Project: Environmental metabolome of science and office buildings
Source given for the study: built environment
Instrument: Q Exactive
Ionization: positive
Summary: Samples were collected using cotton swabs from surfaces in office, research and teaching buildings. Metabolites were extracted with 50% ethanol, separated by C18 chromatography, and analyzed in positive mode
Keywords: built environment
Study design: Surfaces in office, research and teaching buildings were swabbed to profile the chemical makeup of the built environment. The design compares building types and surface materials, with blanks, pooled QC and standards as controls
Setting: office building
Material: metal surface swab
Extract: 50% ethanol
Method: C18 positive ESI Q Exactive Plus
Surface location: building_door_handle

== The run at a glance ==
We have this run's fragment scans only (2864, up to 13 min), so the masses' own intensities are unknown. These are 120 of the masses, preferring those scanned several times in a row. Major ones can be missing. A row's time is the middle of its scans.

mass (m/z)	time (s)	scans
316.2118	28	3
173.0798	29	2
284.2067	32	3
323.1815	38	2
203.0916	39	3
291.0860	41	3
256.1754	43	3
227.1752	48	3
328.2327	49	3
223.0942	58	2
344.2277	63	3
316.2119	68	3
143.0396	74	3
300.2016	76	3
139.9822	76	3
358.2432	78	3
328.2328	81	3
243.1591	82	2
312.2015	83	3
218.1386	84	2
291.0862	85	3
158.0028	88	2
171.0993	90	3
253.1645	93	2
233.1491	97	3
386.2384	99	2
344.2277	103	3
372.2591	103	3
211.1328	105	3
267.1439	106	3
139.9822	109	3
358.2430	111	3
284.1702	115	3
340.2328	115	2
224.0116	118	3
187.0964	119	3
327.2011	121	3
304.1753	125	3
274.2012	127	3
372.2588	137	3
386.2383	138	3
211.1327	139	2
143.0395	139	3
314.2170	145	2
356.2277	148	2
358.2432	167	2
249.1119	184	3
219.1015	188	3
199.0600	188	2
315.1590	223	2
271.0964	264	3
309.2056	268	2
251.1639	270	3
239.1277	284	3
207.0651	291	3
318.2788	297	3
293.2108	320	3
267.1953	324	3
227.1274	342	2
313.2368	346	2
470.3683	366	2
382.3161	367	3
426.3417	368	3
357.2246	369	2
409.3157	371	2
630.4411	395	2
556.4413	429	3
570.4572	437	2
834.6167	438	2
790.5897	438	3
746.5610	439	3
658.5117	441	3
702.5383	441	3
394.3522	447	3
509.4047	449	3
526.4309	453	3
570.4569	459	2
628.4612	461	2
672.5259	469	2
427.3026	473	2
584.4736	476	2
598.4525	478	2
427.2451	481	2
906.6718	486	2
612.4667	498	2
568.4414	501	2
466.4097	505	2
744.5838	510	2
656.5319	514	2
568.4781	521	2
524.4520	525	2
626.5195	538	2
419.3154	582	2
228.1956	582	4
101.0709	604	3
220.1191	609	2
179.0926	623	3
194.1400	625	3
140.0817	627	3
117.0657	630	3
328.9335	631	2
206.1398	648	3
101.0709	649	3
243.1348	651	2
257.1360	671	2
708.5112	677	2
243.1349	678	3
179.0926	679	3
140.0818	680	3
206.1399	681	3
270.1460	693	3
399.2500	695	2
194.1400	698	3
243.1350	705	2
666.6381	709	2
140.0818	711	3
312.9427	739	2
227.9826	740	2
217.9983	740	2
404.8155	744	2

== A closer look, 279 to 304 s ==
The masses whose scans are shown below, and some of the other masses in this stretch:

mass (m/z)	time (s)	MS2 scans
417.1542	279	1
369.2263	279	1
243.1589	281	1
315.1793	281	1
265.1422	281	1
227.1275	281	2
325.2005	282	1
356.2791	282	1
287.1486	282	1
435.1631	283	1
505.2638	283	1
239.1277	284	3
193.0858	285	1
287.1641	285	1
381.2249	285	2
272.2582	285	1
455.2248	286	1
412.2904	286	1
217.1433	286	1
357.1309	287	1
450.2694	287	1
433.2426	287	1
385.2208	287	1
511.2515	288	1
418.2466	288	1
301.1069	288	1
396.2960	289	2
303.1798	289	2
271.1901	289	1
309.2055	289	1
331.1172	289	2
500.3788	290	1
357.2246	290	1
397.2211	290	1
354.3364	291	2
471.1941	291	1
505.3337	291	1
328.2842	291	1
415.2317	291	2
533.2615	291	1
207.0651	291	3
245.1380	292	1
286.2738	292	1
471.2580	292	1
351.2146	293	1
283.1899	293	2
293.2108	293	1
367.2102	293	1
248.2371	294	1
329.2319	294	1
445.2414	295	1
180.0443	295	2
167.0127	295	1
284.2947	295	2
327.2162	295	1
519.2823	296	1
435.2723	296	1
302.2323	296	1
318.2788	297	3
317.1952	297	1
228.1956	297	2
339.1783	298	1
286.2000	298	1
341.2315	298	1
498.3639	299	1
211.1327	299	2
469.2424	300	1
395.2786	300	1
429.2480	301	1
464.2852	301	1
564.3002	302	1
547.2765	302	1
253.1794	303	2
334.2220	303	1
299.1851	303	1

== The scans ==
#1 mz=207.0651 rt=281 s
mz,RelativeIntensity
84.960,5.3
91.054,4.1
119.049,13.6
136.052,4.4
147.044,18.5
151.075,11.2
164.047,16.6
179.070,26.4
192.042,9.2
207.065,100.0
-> C11H11O4+; most likely C11H10O4 as [M+H]+. No structure assigned. Confidence 0.97.

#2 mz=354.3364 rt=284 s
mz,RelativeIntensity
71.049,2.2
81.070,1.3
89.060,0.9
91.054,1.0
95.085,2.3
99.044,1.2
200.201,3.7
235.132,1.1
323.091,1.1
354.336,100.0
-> Best ion formula, uncertain: C22H44NO2+. Confidence 0.72.

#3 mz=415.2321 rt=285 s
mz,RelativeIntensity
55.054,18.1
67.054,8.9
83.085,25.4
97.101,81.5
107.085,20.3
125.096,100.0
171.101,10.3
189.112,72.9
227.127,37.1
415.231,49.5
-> The ion is C21H35O8+. Confidence 0.94.

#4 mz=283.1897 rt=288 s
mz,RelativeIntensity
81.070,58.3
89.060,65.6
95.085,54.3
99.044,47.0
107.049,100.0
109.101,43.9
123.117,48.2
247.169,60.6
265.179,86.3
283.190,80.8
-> The ion is C16H27O4+. Confidence 0.99.

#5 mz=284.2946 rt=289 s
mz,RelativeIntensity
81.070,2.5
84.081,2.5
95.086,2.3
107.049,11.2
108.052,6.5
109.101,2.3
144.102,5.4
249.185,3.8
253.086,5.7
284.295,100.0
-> Best ion formula, uncertain: C18H38NO+.

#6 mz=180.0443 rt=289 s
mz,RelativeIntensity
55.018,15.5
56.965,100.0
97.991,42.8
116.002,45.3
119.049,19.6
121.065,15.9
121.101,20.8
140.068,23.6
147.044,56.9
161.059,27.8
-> Low-mass fragments fit 55.018 C3H3O+.

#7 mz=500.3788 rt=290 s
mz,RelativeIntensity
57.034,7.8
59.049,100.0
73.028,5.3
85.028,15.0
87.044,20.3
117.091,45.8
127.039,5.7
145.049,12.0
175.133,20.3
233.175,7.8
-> [M+NH4]+ of C24H50O9; best candidate, uncertain: PPG (8), CC(O)COC(C)COC(C)COC(C)COC(C)COC(C)COC(C)COC(C)CO. Confidence 0.69. Class: Organooxygen compounds.
Ranked candidates for C24H50O9 [M+NH4]+:
- PPG (8), CC(O)COC(C)COC(C)COC(C)COC(C)COC(C)COC(C)COC(C)CO: 0.69
- CC(O)COC(C)COC(C)COC(C)COCC(C)OCC(C)OCC(C)OCC(C)O: 0.06
- not listed: 0.25

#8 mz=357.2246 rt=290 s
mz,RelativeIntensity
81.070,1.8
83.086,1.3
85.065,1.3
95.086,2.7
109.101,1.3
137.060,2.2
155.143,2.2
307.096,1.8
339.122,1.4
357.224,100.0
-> Best ion formula, uncertain: C17H34NaO6+. Another ion of the same compound would help confirm this. Confidence 0.68.

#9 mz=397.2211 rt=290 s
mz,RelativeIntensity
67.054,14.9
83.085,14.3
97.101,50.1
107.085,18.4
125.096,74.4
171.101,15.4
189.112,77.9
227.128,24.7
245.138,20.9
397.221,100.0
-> Formula only (level 4): ion C21H33O7+; adduct uncertain.

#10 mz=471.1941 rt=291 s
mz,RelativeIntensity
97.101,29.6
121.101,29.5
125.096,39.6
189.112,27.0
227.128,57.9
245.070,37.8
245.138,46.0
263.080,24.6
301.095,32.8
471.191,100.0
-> Low-mass fragments fit 125.096 C8H13O+, 121.101 C9H13+, 97.101 C7H13+.

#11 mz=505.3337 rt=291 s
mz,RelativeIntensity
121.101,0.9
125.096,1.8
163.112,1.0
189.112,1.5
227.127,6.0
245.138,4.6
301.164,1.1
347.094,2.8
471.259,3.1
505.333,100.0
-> Comes out with scan 7, and the two masses fit one molecule, C24H50O9, as [M+NH4]+ there and [M+Na]+ here. Likely PPG (8), CC(O)COC(C)COC(C)COC(C)COC(C)COC(C)COC(C)COC(C)CO (C24H50O9, [M+Na]+). Confidence 0.80. Class: Organooxygen compounds. Another ion of the same compound would help confirm this.

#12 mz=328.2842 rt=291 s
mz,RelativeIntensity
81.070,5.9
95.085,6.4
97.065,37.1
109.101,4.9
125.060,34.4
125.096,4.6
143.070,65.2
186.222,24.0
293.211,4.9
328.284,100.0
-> The ion is C19H38NO3+. Confidence 0.96.

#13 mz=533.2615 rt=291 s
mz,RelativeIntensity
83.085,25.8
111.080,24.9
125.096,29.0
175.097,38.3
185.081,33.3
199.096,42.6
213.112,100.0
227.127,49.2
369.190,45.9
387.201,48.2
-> Best ion formula, uncertain: C25H41O12+. Confidence 0.55.

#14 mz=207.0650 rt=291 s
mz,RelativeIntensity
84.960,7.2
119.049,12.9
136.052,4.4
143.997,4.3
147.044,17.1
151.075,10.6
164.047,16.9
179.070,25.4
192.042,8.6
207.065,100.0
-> The ion is C11H11O4+. Confidence 1.00.

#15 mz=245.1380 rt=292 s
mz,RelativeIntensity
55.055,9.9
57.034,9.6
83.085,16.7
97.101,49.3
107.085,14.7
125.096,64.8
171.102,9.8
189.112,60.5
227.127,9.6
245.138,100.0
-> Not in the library, but it fragments like Diethyl 2-methyl-3-oxosuccinate (CCOC(=O)C(=O)C(C)C(=O)OCC) offset by +42.0470 = +C3H6. That gives C12H20O5 ([M+H]+). The link is tentative.

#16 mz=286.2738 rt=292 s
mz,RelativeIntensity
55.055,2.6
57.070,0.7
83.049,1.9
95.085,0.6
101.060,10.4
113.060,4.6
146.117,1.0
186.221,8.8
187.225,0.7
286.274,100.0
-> C17H36NO2+; most likely C17H36NO2 as [M]+. No structure assigned. Confidence 0.87. Class: Fatty Acyls.
Ranked candidates for C17H36NO2 [M]+:
- CCCCCCCCCC[N+](C)(C)CCCCC(=O)O (in silico): 0.19
- not listed: 0.81

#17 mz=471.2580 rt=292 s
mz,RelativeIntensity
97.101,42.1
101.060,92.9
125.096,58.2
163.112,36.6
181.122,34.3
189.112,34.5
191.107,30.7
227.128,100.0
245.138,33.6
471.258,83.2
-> C24H39O9+; most likely C24H38O9 as [M+H]+. No structure assigned. Confidence 0.75.

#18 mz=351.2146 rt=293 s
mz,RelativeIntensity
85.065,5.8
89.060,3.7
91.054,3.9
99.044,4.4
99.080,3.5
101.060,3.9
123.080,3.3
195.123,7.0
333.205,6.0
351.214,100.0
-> Best ion formula, uncertain: C18H32NaO5+. Another ion of the same compound would help confirm this. Confidence 0.70.

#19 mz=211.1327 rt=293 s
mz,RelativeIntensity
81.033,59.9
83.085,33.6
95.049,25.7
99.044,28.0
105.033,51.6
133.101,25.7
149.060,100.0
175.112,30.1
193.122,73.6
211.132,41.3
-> The ion is C12H19O3+. Confidence 1.00.

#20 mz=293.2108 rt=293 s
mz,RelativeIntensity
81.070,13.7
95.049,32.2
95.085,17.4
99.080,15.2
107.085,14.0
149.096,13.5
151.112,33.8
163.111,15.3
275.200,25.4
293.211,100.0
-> The ion is C18H29O3+. Confidence 1.00.

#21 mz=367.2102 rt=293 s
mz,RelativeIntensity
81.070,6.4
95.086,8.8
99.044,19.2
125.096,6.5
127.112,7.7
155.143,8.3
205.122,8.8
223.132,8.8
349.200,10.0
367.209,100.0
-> Precursor loses H2O to 349.200. Best ion formula, uncertain: C20H31O6+. A better scan would help confirm this. Confidence 0.87.

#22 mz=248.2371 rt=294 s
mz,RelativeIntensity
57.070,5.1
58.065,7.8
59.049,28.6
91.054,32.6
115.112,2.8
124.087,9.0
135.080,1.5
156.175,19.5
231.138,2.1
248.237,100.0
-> Likely Benzyl-dimethyl-octylammonium, CCCCCCCC[N+](C)(C)Cc1ccccc1 (C17H30N, [M]+). Confidence 0.77. Class: Benzene and substituted derivatives.
Ranked candidates for C17H30N [M]+:
- Benzyl-dimethyl-octylammonium, CCCCCCCC[N+](C)(C)Cc1ccccc1: 0.77
- not listed: 0.23

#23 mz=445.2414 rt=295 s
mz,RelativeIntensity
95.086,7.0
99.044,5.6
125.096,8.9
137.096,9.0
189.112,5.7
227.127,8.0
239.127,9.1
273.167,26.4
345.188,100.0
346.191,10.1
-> Best ion formula, uncertain: C22H37O9+. A better scan would help confirm this.

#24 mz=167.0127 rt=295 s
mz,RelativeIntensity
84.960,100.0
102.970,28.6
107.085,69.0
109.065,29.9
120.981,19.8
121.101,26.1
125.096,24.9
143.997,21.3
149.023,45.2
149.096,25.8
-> Likely inorganic or metal-containing ion. A better scan would help confirm this. Confidence 0.78.

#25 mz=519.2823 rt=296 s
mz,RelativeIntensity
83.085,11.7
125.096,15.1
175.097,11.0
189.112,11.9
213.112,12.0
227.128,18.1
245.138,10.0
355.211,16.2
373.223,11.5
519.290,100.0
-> Low-mass fragments fit 125.096 C8H13O+, 83.085 C6H11+.

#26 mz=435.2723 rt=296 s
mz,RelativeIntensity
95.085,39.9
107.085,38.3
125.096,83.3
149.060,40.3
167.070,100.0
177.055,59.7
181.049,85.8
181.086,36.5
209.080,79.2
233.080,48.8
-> Low-mass fragments fit 125.096 C8H13O+, 107.085 C8H11+, 95.085 C7H11+.

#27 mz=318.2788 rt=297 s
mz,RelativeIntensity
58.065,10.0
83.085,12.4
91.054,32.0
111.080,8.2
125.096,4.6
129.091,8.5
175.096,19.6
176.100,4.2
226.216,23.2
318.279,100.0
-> C21H36NO+; most likely C21H36NO as [M]+. No structure assigned. Confidence 0.93.
Ranked candidates for C21H36NO [M]+:
- CC(=O)CCCCCCCCCC[N+](C)(C)Cc1ccccc1 (in silico): 0.22
- not listed: 0.78

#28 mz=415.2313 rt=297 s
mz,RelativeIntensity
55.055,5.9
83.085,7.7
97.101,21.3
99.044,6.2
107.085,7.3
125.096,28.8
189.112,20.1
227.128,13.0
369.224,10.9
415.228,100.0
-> Low-mass fragments fit 125.096 C8H13O+, 107.085 C8H11+, 99.044 C5H7O2+, 97.101 C7H13+, 83.085 C6H11+. Formula candidates: C21H35O8+, score 0.67. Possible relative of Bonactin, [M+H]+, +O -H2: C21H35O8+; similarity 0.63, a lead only.

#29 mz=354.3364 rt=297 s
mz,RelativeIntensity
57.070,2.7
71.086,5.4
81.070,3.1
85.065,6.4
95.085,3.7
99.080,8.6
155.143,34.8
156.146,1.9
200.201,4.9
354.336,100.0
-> Best ion formula, uncertain: C22H44NO2+. Confidence 0.56.

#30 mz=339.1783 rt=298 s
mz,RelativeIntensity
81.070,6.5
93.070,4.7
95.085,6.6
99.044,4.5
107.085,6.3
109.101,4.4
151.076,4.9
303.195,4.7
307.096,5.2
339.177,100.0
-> Best ion formula, uncertain: C16H28NaO6+. Another ion of the same compound would help confirm this. Confidence 0.80.

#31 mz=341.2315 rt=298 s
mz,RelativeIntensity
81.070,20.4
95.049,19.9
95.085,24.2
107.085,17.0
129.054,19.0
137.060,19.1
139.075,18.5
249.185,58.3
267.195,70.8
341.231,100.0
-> Low-mass fragments fit 137.060 C8H9O2+, 129.054 C6H9O3+, 95.085 C7H11+, 95.049 C6H7O+, 81.070 C6H9+. Formula candidates: C19H33O5+, score 0.87. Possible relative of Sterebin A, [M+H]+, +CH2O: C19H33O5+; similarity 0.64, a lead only.

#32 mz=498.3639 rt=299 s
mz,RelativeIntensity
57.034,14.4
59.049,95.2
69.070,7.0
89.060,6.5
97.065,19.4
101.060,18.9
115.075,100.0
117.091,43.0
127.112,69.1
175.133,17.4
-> C24H52NO9+; most likely C24H48O9 as [M+NH4]+. No structure assigned. Confidence 0.82. Class: Organooxygen compounds.

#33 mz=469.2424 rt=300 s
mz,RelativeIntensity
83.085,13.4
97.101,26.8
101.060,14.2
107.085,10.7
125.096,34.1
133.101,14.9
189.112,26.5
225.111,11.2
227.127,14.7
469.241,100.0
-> Best ion formula, uncertain: C24H37O9+. Confidence 0.57.

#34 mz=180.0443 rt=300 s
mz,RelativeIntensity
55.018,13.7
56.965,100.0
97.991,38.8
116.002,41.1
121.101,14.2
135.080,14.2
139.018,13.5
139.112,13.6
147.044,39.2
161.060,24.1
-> Low-mass fragments fit 55.018 C3H3O+.

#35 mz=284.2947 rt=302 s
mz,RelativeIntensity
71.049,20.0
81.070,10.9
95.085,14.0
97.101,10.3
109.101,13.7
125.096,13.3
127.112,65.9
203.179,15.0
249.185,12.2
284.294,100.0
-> Best ion formula, uncertain: C18H38NO+. Confidence 0.79.

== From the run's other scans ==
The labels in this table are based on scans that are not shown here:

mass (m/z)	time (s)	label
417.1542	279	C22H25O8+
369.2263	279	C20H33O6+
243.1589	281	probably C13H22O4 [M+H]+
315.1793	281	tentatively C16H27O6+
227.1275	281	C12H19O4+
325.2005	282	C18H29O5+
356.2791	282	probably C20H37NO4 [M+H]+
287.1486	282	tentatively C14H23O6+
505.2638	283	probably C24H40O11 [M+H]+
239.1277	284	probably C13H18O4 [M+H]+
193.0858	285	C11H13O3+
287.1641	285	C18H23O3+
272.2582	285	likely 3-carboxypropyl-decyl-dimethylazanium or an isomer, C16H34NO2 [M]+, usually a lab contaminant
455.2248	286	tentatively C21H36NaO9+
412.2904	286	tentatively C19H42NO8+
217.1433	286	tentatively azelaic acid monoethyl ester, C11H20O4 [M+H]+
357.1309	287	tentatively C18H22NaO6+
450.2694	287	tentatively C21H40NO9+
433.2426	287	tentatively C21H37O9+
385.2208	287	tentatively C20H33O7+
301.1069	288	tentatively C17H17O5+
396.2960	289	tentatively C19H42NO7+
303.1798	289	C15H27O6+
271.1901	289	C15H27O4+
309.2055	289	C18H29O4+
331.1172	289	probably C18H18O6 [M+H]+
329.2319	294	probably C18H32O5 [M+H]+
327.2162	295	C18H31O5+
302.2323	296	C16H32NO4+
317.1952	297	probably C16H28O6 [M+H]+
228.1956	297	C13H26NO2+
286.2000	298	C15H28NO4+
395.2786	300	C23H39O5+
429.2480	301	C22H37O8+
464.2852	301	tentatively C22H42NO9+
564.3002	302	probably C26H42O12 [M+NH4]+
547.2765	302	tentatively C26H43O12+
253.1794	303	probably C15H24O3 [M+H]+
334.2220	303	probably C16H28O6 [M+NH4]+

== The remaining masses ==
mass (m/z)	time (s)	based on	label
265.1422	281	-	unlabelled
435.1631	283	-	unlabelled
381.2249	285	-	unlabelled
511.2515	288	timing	probably [2M+Na]+ of the molecule that gives 245.1380 (C12H20O5)
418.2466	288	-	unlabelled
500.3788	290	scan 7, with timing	probably [M+NH4]+ of the molecule that gives 505.3337 (likely PPG (8)), usually a lab contaminant
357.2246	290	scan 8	tentatively C17H34NaO6+
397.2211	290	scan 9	C21H33O7+
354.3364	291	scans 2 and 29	tentatively C22H44NO2+
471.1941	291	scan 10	unlabelled
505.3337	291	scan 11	likely PPG (8), C24H50O9 [M+Na]+, usually a lab contaminant
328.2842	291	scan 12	C19H38NO3+
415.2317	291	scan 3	C21H35O8+
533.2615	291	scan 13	tentatively C25H41O12+
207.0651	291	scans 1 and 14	probably C11H10O4 [M+H]+
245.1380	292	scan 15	probably C12H20O5 [M+H]+
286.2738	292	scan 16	probably C17H36NO2 [M]+
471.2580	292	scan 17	probably C24H38O9 [M+H]+
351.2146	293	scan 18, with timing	probably [M+Na]+ of the molecule that gives 329.2319 (C18H32O5)
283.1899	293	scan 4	C16H27O4+
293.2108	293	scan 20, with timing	probably [M+H-2H2O]+ of the molecule that gives 329.2319 (C18H32O5)
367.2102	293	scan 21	tentatively C20H31O6+
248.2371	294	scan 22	likely Benzyl-dimethyl-octylammonium, C17H30N [M]+, usually a lab contaminant
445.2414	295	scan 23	tentatively C22H37O9+
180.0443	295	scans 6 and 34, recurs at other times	unlabelled (perhaps background, or a peak's tail)
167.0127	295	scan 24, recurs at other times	probably an inorganic or metal-containing ion (perhaps background, or a peak's tail)
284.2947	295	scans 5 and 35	tentatively C18H38NO+
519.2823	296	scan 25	unlabelled
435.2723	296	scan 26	unlabelled
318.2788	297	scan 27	probably C21H36NO [M]+
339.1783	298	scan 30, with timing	probably [M+Na]+ of the molecule that gives 317.1952 (C16H28O6)
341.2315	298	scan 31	unlabelled
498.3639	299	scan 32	probably C24H48O9 [M+NH4]+
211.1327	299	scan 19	C12H19O3+
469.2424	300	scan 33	tentatively C24H37O9+
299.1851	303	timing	probably [M+H-H2O]+ of the molecule that gives 334.2220 (C16H28O6)

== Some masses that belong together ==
- At 291 s, 2 masses probably come from one molecule, likely PPG (8) (C24H50O9), usually a lab contaminant: 505.3337 [M+Na]+ and 500.3788 [M+NH4]+.
- At 292 s, 2 masses probably come from one molecule, C12H20O5: 245.1380 [M+H]+ and 511.2515 [2M+Na]+.
- At 294 s, 3 masses probably come from one molecule, C18H32O5: 329.2319 [M+H]+, 351.2146 [M+Na]+ and 293.2108 [M+H-2H2O]+.
- At 297 s, 2 masses probably come from one molecule, C16H28O6: 317.1952 [M+H]+ and 339.1783 [M+Na]+.
- At 303 s, 2 masses probably come from one molecule, C16H28O6: 334.2220 [M+NH4]+ and 299.1851 [M+H-H2O]+.